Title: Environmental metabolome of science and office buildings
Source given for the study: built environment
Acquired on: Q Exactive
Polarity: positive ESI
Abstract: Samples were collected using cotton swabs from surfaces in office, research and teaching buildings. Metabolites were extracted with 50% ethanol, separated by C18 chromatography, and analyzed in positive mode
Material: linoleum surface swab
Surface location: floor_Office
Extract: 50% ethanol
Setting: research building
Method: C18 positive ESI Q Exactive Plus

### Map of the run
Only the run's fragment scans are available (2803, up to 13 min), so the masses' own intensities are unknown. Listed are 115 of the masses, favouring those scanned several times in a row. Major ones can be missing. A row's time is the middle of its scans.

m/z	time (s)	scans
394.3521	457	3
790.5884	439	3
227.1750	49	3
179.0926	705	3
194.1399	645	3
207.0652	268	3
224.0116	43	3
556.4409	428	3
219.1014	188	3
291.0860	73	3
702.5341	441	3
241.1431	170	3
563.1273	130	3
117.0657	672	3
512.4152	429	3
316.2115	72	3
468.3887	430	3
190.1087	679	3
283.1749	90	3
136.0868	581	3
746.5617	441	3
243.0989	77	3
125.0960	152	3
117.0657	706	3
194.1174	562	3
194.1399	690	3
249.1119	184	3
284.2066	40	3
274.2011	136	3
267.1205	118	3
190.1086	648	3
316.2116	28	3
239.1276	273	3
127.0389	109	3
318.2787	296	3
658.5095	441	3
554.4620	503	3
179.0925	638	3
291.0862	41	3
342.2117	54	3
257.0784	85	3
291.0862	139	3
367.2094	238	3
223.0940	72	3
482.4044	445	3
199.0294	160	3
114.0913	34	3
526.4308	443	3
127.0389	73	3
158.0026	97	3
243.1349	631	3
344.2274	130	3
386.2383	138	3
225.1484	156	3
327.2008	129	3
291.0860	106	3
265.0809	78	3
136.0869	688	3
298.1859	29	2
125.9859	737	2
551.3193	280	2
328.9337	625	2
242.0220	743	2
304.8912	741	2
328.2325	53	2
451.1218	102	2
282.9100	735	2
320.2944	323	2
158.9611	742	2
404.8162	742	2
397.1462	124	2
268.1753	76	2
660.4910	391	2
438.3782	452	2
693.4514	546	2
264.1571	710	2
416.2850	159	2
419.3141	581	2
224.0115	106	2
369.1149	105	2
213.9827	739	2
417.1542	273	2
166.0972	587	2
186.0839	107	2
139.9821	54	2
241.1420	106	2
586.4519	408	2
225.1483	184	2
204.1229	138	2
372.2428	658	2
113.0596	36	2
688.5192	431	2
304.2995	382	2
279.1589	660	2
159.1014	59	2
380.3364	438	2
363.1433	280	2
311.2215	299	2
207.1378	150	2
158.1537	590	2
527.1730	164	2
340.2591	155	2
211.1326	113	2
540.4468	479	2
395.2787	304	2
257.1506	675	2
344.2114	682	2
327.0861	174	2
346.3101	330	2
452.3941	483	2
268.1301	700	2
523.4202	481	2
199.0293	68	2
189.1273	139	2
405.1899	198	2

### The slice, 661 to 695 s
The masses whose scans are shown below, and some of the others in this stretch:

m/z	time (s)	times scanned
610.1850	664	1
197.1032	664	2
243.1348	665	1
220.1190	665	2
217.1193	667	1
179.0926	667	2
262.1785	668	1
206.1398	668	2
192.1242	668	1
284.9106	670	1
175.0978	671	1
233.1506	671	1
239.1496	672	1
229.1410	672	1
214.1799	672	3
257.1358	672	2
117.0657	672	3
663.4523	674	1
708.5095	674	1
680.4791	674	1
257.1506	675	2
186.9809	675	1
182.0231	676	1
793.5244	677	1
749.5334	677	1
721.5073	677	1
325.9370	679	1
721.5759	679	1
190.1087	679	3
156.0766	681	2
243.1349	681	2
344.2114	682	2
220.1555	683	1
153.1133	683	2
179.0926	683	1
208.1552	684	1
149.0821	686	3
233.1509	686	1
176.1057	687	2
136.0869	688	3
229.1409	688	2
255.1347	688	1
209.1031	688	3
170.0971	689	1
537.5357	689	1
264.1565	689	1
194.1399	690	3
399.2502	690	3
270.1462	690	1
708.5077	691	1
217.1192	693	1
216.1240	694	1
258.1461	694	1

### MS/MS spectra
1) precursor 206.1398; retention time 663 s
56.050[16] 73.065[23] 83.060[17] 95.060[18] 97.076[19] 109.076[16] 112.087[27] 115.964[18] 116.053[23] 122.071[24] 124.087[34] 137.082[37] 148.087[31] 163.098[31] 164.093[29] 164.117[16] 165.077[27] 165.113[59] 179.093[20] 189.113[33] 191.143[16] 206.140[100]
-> Best ion formula, uncertain: C10H16N5+. (p = 0.88).
Peak assignments: 206.140 C10H16N5+ (precursor); 189.113 C10H13N4+ (loss of NH3); 165.113 C8H13N4+ (loss of C2H3N); 164.093 C7H10N5+ (loss of C3H6); 163.098 C8H11N4+ (loss of C2H5N); 148.087 C8H10N3+ (loss of C2H6N2); 137.082 C6H9N4+ (loss of C4H7N); 124.087 C6H10N3+ (loss of C4H6N2); 122.071 C6H8N3+ (loss of C4H8N2); 112.087 C5H10N3+ (loss of C5H6N2); 109.076 C6H9N2+ (loss of C4H7N3); 97.076 C5H9N2+; 95.060 C5H7N2+; 83.060 C4H7N2+; 56.050 C3H6N+

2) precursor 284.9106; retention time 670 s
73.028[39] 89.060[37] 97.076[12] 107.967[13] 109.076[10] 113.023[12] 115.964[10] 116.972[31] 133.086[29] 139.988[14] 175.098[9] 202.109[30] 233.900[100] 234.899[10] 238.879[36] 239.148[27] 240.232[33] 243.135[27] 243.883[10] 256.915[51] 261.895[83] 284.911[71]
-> Likely inorganic or metal-containing ion. (p = 0.80)

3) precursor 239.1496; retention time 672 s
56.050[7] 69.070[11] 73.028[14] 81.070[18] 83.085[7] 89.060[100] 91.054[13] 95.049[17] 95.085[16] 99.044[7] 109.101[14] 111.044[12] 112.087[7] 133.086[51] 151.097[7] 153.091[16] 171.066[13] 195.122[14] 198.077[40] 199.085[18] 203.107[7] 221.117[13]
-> [M+H]+ of C10H22O6; a weak lead is pentaethylene glycol, OCCOCCOCCOCCOCCO or something close to it. A better scan would help confirm this. (p = 0.55).
Candidates for C10H22O6 [M+H]+, with the chance of each: pentaethylene glycol, OCCOCCOCCOCCOCCO 0.37; none of these 0.63
Peak assignments: 195.122 C8H19O5+ (loss of C2H4O); 153.091 C9H13O2+; 151.097 C6H15O4+ (loss of C4H8O2); 133.086 C6H13O3+; 111.044 C6H7O2+; 109.101 C8H13+; 99.044 C5H7O2+; 95.085 C7H11+; 95.049 C6H7O+; 91.054 C7H7+; 89.060 C4H9O2+; 83.085 C6H11+; 81.070 C6H9+; 73.028 C3H5O2+; 69.070 C5H9+

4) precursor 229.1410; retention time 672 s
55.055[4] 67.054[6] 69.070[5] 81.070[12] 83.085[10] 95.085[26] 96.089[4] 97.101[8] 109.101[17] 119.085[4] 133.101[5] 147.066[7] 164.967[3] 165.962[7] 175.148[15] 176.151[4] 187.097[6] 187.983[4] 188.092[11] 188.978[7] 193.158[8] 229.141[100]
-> No confident formula. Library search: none.

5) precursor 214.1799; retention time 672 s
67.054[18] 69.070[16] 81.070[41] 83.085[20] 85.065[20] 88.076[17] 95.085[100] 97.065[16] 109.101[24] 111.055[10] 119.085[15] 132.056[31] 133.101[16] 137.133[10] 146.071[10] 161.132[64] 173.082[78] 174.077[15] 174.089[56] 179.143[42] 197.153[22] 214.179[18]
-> Ion C12H24NO2+, likely [M+NH4]+ of C12H20O2; structure open. (p = 0.76).
Peak assignments: 214.179 C12H24NO2+ (precursor); 197.153 C12H21O2+ (loss of NH3); 179.143 C12H19O+ (loss of H2O + NH3); 161.132 C12H17+ (loss of 2 H2O + NH3); 137.133 C10H17+ (loss of C2H7NO2); 133.101 C10H13+; 119.085 C9H11+; 109.101 C8H13+; 97.065 C6H9O+; 95.085 C7H11+; 85.065 C5H9O+; 83.085 C6H11+; 81.070 C6H9+; 69.070 C5H9+; 67.054 C5H7+

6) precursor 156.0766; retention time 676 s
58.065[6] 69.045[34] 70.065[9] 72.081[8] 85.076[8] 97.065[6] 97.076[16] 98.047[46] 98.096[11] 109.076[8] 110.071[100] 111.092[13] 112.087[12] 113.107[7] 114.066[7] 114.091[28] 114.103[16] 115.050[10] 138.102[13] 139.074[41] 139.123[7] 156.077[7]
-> Likely histidine, NC(Cc1c[nH]cn1)C(=O)O (C6H9N3O2, [M+H]+). (p = 0.75).
Candidates for C6H9N3O2 [M+H]+, with the chance of each: histidine, NC(Cc1c[nH]cn1)C(=O)O 0.75; none of these 0.25
Peak assignments: 156.077 C6H10N3O2+ (precursor); 139.074 C6H9N3O+•; 115.050 C4H7N2O2+ (loss of C2H3N); 114.066 C4H8N3O+ (loss of C2H2O); 112.087 C5H10N3+ (loss of CO2); 110.071 C5H8N3+ histidine immonium; 97.076 C5H9N2+ (loss of CHNO2); 85.076 C4H9N2+ (loss of C2HNO2); 72.081 C4H10N+ (loss of C2N2O2); 70.065 C4H8N+ (loss of C2H2N2O2); 69.045 C3H5N2+ (loss of C3H5NO2); 58.065 C3H8N+ (loss of C3H2N2O2)

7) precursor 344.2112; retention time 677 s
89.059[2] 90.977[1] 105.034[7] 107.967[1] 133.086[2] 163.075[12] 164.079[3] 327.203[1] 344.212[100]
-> Fragments with one fitting formula: 133.086 C6H13O3+, 89.059 C4H9O2+. Possible markers: 133.086 (polyethylene glycol unit), 89.059 (polyethylene glycol unit). No confident formula. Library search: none.

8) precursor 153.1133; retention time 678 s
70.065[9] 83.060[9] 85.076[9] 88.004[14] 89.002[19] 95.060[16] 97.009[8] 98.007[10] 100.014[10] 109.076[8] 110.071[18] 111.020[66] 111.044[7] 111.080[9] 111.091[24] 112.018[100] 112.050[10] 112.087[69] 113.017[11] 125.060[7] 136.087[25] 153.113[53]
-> Composition C7H13N4+; not identified further.

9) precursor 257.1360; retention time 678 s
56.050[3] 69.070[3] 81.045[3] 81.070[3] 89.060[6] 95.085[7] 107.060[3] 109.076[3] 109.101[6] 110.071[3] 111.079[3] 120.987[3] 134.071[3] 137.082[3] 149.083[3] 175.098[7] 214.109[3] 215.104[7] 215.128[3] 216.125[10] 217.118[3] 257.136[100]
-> Fragments with one fitting formula: 137.082 C6H9N4+, 134.071 C7H8N3+, 110.071 C5H8N3+, 109.076 C6H9N2+, 107.060 C6H7N2+, 95.085 C7H11+, 89.060 C4H9O2+, 81.070 C6H9+, 81.045 C4H5N2+, 69.070 C5H9+, 56.050 C3H6N+. Possible markers: 110.071 (histidine immonium), 89.060 (polyethylene glycol unit). No confident formula. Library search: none.

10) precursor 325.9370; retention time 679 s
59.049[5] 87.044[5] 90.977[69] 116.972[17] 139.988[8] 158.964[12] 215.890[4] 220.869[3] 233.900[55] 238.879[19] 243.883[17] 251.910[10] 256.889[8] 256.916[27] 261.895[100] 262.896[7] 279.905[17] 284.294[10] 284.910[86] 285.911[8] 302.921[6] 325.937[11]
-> Likely inorganic or metal-containing ion. (p = 0.80)

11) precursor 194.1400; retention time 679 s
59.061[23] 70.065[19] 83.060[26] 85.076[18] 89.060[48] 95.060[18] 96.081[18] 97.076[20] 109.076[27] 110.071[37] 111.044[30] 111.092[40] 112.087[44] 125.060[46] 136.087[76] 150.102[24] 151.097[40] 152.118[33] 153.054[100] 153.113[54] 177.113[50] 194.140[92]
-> Best ion formula, uncertain: C9H16N5+. (p = 0.88).
Peak assignments: 194.140 C9H16N5+ (precursor); 153.113 C7H13N4+ (loss of C2H3N); 152.118 C8H14N3+ (loss of CH2N2); 151.097 C7H11N4+ (loss of C2H5N); 150.102 C8H12N3+ (loss of CH4N2); 136.087 C7H10N3+ (loss of C2H6N2); 112.087 C5H10N3+ (loss of C4H6N2); 111.092 C6H11N2+ (loss of C3H5N3); 110.071 C5H8N3+ (loss of C4H8N2); 109.076 C6H9N2+ (loss of C3H7N3); 97.076 C5H9N2+ (loss of C4H7N3); 96.081 C6H10N+ (loss of C3H6N4); 95.060 C5H7N2+ (loss of C4H9N3); 85.076 C4H9N2+; 83.060 C4H7N2+; 70.065 C4H8N+; 59.061 C2H7N2+

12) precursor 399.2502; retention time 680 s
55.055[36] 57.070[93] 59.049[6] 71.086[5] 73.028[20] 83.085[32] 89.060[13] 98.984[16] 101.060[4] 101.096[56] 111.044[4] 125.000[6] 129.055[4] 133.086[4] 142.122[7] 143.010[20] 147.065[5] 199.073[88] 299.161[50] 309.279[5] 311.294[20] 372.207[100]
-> C18H39O7P, seen as [M+H]+; assigned to Tri(butoxyethyl)phosphate, CCCCOCCOP(=O)(OCCOCCCC)OCCOCCCC. (p = 0.94).
Candidates for C18H39O7P [M+H]+, with the chance of each: Tri(butoxyethyl)phosphate, CCCCOCCOP(=O)(OCCOCCCC)OCCOCCCC 0.94; none of these 0.06
Peak assignments: 299.161 C12H28O6P+ (piece *OP(=O)(OCCOCCCC)OCCOCCCC); 199.073 C6H16O5P+; 147.065 C6H11O4+; 143.010 C2H8O5P+; 133.086 C6H13O3+; 125.000 C2H6O4P+; 101.096 C6H13O+ (piece *CCOCCCC); 101.060 C5H9O2+; 98.984 H4O4P+; 89.060 C4H9O2+; 83.085 C6H11+; 73.028 C3H5O2+; 71.086 C5H11+; 59.049 C3H7O+; 57.070 C4H9+ (piece *CCCC); 55.055 C4H7+

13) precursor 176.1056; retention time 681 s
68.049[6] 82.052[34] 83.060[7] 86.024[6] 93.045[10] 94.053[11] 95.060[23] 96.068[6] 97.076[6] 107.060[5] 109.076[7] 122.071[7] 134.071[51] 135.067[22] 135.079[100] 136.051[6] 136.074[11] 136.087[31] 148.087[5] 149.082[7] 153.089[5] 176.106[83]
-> Fragments with one fitting formula: 149.082 C7H9N4+, 148.087 C8H10N3+, 136.087 C7H10N3+, 135.067 C6H7N4+, 134.071 C7H8N3+, 122.071 C6H8N3+, 109.076 C6H9N2+, 107.060 C6H7N2+, 68.049 C4H6N+. No confident formula. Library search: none.

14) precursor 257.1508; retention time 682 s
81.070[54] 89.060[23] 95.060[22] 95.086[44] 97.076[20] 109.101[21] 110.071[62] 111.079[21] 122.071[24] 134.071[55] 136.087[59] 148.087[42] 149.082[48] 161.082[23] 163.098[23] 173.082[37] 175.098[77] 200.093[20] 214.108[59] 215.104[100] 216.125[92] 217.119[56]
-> Best ion formula, uncertain: C13H17N6+. This ion alone may not settle the call. (p = 0.89).
Peak assignments: 217.119 C10H13N6+ (loss of C3H4); 216.125 C11H14N5+ (loss of C2H3N); 215.104 C10H11N6+ (loss of C3H6); 214.108 C11H12N5+ (loss of C2H5N); 200.093 C10H10N5+ (loss of C3H7N); 175.098 C9H11N4+ (loss of C4H6N2); 173.082 C9H9N4+ (loss of C4H8N2); 163.098 C8H11N4+ (loss of C5H6N2); 161.082 C8H9N4+ (loss of C5H8N2); 149.082 C7H9N4+; 148.087 C8H10N3+; 136.087 C7H10N3+; 134.071 C7H8N3+; 122.071 C6H8N3+; 110.071 C5H8N3+; 109.101 C8H13+; 97.076 C5H9N2+; 95.086 C7H11+; 95.060 C5H7N2+; 81.070 C6H9+

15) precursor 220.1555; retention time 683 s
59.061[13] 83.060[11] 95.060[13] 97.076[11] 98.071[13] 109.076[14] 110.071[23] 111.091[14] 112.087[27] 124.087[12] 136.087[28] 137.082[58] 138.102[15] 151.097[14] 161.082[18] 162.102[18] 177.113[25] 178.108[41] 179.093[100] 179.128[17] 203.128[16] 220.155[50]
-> Best ion formula, uncertain: C11H18N5+. (p = 0.52).
Peak assignments: 220.155 C11H18N5+ (precursor); 203.128 C11H15N4+ (loss of NH3); 178.108 C8H12N5+ (loss of C3H6); 162.102 C9H12N3+ (loss of C2H6N2); 161.082 C8H9N4+ (loss of C3H9N); 151.097 C7H11N4+ (loss of C4H7N); 138.102 C7H12N3+ (loss of C4H6N2); 137.082 C6H9N4+ (loss of C5H9N); 136.087 C7H10N3+ (loss of C4H8N2); 124.087 C6H10N3+ (loss of C5H8N2); 112.087 C5H10N3+; 111.091 C6H11N2+; 110.071 C5H8N3+; 109.076 C6H9N2+; 98.071 C4H8N3+; 97.076 C5H9N2+; 95.060 C5H7N2+; 83.060 C4H7N2+; 59.061 C2H7N2+

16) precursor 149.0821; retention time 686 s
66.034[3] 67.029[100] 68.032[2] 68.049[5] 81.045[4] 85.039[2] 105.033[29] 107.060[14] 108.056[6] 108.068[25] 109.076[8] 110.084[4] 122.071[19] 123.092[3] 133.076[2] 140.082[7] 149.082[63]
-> Ion C7H9N4+, likely [M+H]+ of C7H8N4; structure open. (p = 0.80).
Candidates for C7H8N4 [M+H]+, with the chance of each: (4,6-Dimethylpyrimidin-2-yl)cyanamide, Cc1cc(C)nc(NC#N)n1 0.09; (2,6-dimethylpyrimidin-4-yl)cyanamide, Cc1cc(NC#N)nc(C)n1 0.09; 5,7-dimethyl-[1,2,4]triazolo[1,5-a]pyrimidine, Cc1cc(C)n2ncnc2n1 0.06; none of these 0.76
Peak assignments: 149.082 C7H9N4+ (precursor); 122.071 C6H8N3+ (loss of HCN); 109.076 C6H9N2+ (loss of CN2); 108.068 C6H8N2+•; 108.056 C5H6N3+ (loss of C2H3N); 107.060 C6H7N2+ (loss of CH2N2); 68.049 C4H6N+ (loss of C3H3N3); 67.029 C3H3N2+ (loss of C4H6N2)

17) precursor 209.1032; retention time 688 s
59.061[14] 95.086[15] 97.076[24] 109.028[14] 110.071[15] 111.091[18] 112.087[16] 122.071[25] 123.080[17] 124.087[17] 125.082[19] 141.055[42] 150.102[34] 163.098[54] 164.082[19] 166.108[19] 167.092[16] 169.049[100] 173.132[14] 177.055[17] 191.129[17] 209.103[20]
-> Best ion formula, uncertain: C9H13N4O2+. A better scan would help confirm this. (p = 0.76).
Peak assignments: 209.103 C9H13N4O2+ (precursor); 167.092 C7H11N4O+ (loss of C2H2O); 164.082 C8H10N3O+ (loss of CH3NO); 163.098 C8H11N4+ (loss of CH2O2); 150.102 C8H12N3+ (loss of CHNO2); 125.082 C5H9N4+ (loss of C4H4O2); 124.087 C6H10N3+ (loss of C3H3NO2); 122.071 C6H8N3+ (loss of C3H5NO2); 112.087 C5H10N3+ (loss of C4H3NO2); 111.091 C6H11N2+ (loss of C3H2N2O2); 110.071 C5H8N3+ (loss of C4H5NO2); 109.028 C6H5O2+; 97.076 C5H9N2+; 95.086 C7H11+; 59.061 C2H7N2+

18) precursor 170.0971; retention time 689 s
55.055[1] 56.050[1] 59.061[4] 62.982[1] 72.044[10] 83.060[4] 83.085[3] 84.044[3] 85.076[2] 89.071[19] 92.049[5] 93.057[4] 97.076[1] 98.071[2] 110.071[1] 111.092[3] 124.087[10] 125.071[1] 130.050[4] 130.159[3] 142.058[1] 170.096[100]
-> Best ion formula, uncertain: C12H12N+.

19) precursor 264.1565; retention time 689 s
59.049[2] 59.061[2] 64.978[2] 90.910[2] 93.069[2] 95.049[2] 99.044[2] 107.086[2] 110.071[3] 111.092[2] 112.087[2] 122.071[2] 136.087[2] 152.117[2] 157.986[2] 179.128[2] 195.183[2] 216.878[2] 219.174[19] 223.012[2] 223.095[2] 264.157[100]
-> Fragments with one fitting formula: 112.087 C5H10N3+, 111.092 C6H11N2+, 107.086 C8H11+, 99.044 C5H7O2+, 95.049 C6H7O+, 93.069 C7H9+, 59.061 C2H7N2+, 59.049 C3H7O+. No confident formula. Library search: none.

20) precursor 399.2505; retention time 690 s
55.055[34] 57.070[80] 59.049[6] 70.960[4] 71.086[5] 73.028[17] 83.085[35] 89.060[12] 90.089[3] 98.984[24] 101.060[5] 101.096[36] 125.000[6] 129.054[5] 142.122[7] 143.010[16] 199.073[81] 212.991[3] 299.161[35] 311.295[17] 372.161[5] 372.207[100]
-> C18H39O7P, seen as [M+H]+; assigned to Tri(butoxyethyl)phosphate, CCCCOCCOP(=O)(OCCOCCCC)OCCOCCCC. (p = 0.94).
Candidates for C18H39O7P [M+H]+, with the chance of each: Tri(butoxyethyl)phosphate, CCCCOCCOP(=O)(OCCOCCCC)OCCOCCCC 0.94; none of these 0.06
Peak assignments: 299.161 C12H28O6P+ (piece *OP(=O)(OCCOCCCC)OCCOCCCC); 199.073 C6H16O5P+; 143.010 C2H8O5P+; 129.054 C6H9O3+; 125.000 C2H6O4P+; 101.096 C6H13O+ (piece *CCOCCCC); 101.060 C5H9O2+; 98.984 H4O4P+; 89.060 C4H9O2+; 83.085 C6H11+; 73.028 C3H5O2+; 71.086 C5H11+; 59.049 C3H7O+; 57.070 C4H9+ (piece *CCCC); 55.055 C4H7+

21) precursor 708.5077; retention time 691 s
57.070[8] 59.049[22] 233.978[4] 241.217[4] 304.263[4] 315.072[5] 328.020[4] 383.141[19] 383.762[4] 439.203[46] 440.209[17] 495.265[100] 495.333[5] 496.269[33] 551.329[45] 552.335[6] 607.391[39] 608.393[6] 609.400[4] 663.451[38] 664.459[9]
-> Mass differences fit C2H7N to 663.451. Fragments with one fitting formula: 59.049 C3H7O+, 57.070 C4H9+. No confident formula. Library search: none.

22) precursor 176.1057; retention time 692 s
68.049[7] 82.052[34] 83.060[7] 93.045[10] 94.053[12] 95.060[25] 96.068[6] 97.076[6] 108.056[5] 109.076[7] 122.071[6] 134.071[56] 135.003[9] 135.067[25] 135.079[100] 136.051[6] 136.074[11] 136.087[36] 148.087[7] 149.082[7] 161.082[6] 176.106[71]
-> Fragments with one fitting formula: 161.082 C8H9N4+, 149.082 C7H9N4+, 148.087 C8H10N3+, 136.087 C7H10N3+, 135.067 C6H7N4+, 134.071 C7H8N3+, 122.071 C6H8N3+, 109.076 C6H9N2+, 108.056 C5H6N3+, 68.049 C4H6N+. No confident formula. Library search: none.

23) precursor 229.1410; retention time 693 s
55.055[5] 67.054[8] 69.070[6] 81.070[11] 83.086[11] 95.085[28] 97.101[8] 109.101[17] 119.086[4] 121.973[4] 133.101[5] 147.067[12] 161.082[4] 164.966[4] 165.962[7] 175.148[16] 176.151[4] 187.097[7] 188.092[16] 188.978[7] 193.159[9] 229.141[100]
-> No confident formula. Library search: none.

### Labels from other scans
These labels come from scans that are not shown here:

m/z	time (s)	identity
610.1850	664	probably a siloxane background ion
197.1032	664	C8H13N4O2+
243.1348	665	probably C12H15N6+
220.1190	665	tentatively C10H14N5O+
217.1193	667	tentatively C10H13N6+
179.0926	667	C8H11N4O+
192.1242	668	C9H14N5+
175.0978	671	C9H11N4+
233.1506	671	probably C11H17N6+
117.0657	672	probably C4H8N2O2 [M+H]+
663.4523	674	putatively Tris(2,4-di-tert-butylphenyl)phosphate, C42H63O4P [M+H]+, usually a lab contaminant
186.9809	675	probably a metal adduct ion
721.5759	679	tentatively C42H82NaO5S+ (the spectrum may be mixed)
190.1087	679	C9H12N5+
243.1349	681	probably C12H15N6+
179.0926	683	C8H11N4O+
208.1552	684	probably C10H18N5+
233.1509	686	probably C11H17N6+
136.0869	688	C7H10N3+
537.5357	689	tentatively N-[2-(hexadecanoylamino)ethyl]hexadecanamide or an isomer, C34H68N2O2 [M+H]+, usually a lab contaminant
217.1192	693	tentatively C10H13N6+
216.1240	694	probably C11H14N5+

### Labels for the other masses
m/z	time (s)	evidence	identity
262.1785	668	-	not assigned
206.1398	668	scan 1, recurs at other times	tentatively C10H16N5+ (perhaps background, or a peak's tail)
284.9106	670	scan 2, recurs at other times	probably an inorganic or metal-containing ion (perhaps background, or a peak's tail)
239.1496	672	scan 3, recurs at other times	tentatively pentaethylene glycol or an isomer, C10H22O6 [M+H]+, usually a lab contaminant (perhaps background, or a peak's tail)
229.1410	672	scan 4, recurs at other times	not assigned (perhaps background, or a peak's tail)
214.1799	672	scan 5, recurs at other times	probably C12H20O2 [M+NH4]+ (perhaps background, or a peak's tail)
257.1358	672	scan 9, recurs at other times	not assigned (perhaps background, or a peak's tail)
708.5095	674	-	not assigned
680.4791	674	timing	probably [M+NH4]+ of the molecule that gives 663.4523 (putatively Tris(2,4-di-tert-butylphenyl)phosphate), usually a lab contaminant
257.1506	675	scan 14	tentatively C13H17N6+
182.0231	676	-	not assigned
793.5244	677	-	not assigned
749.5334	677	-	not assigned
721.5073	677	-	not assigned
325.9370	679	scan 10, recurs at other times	probably an inorganic or metal-containing ion (perhaps background, or a peak's tail)
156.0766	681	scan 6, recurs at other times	likely histidine, C6H9N3O2 [M+H]+ (perhaps background, or a peak's tail)
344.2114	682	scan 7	not assigned
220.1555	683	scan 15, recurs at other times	tentatively C11H18N5+ (perhaps background, or a peak's tail)
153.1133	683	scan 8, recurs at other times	probably C7H13N4+ (perhaps background, or a peak's tail)
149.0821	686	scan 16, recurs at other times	probably C7H8N4 [M+H]+ (perhaps background, or a peak's tail)
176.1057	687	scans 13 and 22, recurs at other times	not assigned (perhaps background, or a peak's tail)
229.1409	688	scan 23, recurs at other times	not assigned (perhaps background, or a peak's tail)
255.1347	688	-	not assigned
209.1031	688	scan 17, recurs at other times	tentatively C9H13N4O2+ (perhaps background, or a peak's tail)
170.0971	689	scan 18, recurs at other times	tentatively C12H12N+ (perhaps background, or a peak's tail)
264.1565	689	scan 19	not assigned
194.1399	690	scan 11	tentatively C9H16N5+
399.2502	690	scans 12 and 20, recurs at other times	Tri(butoxyethyl)phosphate, C18H39O7P [M+H]+, usually a lab contaminant (perhaps background, or a peak's tail)
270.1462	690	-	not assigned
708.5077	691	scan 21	not assigned
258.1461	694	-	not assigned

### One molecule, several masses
- At 674 s, 2 masses probably come from one molecule, putatively Tris(2,4-di-tert-butylphenyl)phosphate (C42H63O4P), usually a lab contaminant: 663.4523 [M+H]+ and 680.4791 [M+NH4]+.